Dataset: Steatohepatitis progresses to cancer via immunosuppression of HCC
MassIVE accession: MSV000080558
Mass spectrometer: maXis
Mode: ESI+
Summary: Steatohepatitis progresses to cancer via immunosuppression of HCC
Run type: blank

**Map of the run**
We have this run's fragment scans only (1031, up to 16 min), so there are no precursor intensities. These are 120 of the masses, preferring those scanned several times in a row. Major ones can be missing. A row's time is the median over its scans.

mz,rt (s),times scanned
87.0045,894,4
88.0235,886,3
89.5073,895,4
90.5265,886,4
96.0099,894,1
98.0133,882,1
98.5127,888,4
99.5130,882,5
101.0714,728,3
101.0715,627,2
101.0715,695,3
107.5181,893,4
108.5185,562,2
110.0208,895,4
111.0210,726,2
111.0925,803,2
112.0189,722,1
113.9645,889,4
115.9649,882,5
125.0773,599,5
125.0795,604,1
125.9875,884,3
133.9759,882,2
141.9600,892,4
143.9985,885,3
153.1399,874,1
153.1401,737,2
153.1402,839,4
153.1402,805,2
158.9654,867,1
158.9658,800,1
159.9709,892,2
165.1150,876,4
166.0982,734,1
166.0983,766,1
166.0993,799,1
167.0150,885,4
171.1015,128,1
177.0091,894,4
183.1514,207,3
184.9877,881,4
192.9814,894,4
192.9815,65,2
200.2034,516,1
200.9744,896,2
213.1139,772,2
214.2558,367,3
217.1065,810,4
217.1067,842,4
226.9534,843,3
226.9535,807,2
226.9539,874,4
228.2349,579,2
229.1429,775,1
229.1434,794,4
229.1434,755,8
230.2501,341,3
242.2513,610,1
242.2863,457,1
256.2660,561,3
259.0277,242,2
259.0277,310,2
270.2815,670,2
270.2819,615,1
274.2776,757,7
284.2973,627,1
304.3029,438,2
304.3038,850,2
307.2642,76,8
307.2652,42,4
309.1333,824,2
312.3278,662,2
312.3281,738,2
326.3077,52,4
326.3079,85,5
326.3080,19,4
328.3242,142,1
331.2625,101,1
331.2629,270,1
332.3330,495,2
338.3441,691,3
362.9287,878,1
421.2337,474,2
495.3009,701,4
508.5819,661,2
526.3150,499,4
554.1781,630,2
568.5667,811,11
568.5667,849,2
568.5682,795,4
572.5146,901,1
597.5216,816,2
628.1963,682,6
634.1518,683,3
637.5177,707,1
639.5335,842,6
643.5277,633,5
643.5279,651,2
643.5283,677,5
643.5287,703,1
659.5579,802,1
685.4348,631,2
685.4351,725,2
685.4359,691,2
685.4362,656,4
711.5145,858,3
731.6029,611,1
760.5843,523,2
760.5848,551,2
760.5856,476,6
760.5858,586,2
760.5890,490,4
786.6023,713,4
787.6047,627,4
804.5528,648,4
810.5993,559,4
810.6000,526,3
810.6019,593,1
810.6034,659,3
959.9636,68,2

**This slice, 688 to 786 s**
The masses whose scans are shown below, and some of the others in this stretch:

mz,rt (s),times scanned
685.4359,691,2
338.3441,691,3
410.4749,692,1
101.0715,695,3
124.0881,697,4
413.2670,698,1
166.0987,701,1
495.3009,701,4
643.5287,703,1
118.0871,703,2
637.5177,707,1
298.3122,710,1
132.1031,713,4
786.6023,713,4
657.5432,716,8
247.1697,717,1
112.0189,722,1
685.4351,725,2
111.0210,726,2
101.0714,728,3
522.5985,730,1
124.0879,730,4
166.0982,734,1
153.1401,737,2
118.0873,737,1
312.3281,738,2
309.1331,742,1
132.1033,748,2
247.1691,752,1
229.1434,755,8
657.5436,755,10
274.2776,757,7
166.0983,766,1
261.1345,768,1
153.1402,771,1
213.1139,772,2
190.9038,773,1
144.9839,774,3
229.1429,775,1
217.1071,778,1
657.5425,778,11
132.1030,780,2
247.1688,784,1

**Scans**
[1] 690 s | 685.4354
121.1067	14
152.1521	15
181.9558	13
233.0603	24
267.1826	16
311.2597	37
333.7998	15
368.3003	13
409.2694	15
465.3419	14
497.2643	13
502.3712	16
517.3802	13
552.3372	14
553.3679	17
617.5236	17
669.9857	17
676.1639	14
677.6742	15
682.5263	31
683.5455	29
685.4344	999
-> Composition C42H63NaO4P+; not identified further. Another ion of the same compound would help confirm this.

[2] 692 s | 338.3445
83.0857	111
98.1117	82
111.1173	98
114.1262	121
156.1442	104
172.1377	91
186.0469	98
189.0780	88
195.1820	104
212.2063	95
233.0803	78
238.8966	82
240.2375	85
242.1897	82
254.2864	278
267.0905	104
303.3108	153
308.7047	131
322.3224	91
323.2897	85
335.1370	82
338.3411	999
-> Composition C22H44NO+; not identified further. A better scan would help confirm this.

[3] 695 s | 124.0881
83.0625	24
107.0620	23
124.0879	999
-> Precursor loses NH3 to 107.0620. Composition C6H10N3+; not identified further. A better scan would help confirm this.

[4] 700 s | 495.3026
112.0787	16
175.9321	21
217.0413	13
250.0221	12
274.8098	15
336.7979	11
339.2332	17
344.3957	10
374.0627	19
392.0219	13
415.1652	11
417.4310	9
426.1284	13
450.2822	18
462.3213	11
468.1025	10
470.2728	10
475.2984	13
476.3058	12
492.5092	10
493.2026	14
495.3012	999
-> Composition C29H45NaO3P+; not identified further. Another ion of the same compound would help confirm this.

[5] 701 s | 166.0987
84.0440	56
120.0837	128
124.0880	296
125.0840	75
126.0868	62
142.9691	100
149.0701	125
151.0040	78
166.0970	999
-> Precursor loses C2H2O to 124.0880. Tentative composition C8H12N3O+. A better scan would help confirm this.

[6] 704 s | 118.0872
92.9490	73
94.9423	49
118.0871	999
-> Composition C5H12NO2+; not identified further. A better scan would help confirm this.

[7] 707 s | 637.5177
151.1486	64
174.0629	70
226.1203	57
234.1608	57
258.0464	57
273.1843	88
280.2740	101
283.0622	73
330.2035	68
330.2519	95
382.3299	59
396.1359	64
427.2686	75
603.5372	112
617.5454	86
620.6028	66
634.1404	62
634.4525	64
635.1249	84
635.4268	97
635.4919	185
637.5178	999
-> Small ions: 151.1486 C11H19+. Formula: undetermined. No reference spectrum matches.

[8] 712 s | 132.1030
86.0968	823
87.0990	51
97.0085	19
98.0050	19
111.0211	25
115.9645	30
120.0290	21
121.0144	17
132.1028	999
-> Precursor loses CH2O2 to 86.0968. [M+H]+ of C6H13NO2; a weak lead is Leucine, CC(C)CC(N)C(=O)O or something close to it. (p = 0.56) Class: Carboxylic acids and derivatives. A better scan would help confirm this.

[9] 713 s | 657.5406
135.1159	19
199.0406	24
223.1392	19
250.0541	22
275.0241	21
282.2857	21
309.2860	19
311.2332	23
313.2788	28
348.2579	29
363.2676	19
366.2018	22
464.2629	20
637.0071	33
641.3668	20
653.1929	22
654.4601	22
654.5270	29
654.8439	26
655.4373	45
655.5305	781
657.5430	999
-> Tentative composition C40H74NaO5+. A better scan would help confirm this.

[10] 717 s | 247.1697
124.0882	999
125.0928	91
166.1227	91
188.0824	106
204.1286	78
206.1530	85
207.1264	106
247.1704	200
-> Tentative composition C16H23O2+. (p = 0.68)

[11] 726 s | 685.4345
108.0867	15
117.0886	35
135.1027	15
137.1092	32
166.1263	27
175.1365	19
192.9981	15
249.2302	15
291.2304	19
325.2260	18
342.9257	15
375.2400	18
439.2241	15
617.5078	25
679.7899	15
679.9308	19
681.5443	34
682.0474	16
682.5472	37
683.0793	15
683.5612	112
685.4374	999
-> Tentative composition C42H63NaO4P+. Another ion of the same compound would help confirm this.

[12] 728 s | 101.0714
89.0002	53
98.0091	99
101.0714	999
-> Tentative composition C4H9N2O+. A better scan would help confirm this.

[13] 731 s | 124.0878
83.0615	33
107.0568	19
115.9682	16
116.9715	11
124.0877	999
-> Composition C6H10N3+; not identified further. A better scan would help confirm this.

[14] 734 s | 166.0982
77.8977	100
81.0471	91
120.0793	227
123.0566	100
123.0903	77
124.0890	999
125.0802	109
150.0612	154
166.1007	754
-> Candidate ion formulas, none certain: C8H12N3O+, score 0.29. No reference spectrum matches.

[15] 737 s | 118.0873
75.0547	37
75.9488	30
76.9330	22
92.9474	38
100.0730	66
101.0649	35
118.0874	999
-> Composition C5H12NO2+; not identified further. A better scan would help confirm this.

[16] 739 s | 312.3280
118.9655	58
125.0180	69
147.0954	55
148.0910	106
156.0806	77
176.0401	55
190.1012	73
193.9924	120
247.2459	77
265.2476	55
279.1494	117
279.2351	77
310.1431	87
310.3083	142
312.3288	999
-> Tentative composition C20H42NO+. A better scan would help confirm this.

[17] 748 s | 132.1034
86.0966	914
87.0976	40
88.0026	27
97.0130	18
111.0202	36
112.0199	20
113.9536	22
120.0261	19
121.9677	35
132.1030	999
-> [M+H]+ of C6H13NO2; a weak lead is Leucine, CC(C)CC(N)C(=O)O or something close to it. (p = 0.56) Class: Carboxylic acids and derivatives. A better scan would help confirm this.

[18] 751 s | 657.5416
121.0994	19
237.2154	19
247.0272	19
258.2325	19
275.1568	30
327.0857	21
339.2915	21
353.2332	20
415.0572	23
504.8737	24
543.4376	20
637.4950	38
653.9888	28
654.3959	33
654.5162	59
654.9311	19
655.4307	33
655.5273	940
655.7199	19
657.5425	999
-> Tentative composition C40H74NaO5+. A better scan would help confirm this.

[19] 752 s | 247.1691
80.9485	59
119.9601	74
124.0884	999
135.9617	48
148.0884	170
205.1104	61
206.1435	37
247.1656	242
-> Tentative composition C16H23O2+. (p = 0.54)

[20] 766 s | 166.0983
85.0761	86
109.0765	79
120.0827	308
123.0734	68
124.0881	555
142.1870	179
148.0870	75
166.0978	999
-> Precursor loses H2O to 148.0870, C2H2O to 124.0881. Tentative composition C8H12N3O+. A better scan would help confirm this.

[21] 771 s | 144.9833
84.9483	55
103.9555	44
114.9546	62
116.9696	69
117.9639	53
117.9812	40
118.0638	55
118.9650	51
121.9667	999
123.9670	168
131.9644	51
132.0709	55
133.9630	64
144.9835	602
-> Likely inorganic or metal-containing ion. (p = 0.80)

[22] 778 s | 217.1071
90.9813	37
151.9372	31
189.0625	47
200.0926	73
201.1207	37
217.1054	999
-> Likely inorganic or metal-containing ion. A better scan would help confirm this. (p = 0.73)

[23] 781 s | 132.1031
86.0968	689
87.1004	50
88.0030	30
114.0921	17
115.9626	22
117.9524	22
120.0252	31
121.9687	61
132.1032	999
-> Precursor loses CH2O2 to 86.0968. [M+H]+ of C6H13NO2; a weak lead is Leucine, CC(C)CC(N)C(=O)O or something close to it. A better scan would help confirm this. (p = 0.59)

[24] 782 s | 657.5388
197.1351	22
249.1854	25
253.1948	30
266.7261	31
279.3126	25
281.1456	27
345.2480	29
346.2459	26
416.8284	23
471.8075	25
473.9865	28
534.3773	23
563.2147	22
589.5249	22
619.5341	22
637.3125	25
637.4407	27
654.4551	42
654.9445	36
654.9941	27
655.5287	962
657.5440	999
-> Tentative composition C40H74NaO5+. A better scan would help confirm this.

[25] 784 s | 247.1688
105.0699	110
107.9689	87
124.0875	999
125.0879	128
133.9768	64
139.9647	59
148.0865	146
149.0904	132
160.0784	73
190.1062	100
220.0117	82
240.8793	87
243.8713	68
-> Tentative composition C12H19N6+. A better scan would help confirm this. (p = 0.83)

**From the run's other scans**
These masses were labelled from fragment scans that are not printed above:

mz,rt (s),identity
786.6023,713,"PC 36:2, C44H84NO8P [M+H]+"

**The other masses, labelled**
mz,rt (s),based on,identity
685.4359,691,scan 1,probably C42H63NaO4P+
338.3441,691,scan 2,probably C22H44NO+
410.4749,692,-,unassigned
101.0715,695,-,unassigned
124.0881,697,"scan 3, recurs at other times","probably C6H10N3+ (perhaps background, or a peak's tail)"
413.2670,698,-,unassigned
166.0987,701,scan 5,tentatively C8H12N3O+
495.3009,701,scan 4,probably C29H45NaO3P+
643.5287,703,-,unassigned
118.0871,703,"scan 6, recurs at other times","probably C5H12NO2+ (perhaps background, or a peak's tail)"
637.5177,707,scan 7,unassigned
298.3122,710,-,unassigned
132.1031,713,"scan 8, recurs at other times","tentatively Leucine or an isomer, C6H13NO2 [M+H]+ (perhaps background, or a peak's tail)"
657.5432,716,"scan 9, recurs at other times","tentatively C40H74NaO5+ (perhaps background, or a peak's tail)"
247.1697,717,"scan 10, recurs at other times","tentatively C16H23O2+ (perhaps background, or a peak's tail)"
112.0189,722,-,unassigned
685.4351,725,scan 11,tentatively C42H63NaO4P+
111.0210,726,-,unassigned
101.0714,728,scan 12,tentatively C4H9N2O+
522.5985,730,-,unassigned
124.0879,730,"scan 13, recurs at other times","probably C6H10N3+ (perhaps background, or a peak's tail)"
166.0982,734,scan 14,unassigned
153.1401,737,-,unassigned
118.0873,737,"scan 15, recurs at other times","probably C5H12NO2+ (perhaps background, or a peak's tail)"
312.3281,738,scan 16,tentatively C20H42NO+
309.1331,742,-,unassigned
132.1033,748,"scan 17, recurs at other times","tentatively Leucine or an isomer, C6H13NO2 [M+H]+ (perhaps background, or a peak's tail)"
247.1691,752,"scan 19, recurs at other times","tentatively C16H23O2+ (perhaps background, or a peak's tail)"
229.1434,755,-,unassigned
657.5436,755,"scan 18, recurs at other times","tentatively C40H74NaO5+ (perhaps background, or a peak's tail)"
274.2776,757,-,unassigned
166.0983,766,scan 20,tentatively C8H12N3O+
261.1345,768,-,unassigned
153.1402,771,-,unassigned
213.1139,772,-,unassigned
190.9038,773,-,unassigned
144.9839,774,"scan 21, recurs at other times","probably an inorganic or metal-containing ion (perhaps background, or a peak's tail)"
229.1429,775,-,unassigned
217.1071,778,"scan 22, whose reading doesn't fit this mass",unassigned
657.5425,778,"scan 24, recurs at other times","tentatively C40H74NaO5+ (perhaps background, or a peak's tail)"
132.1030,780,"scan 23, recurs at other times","tentatively Leucine or an isomer, C6H13NO2 [M+H]+ (perhaps background, or a peak's tail)"
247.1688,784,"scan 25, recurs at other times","tentatively C12H19N6+ (perhaps background, or a peak's tail)"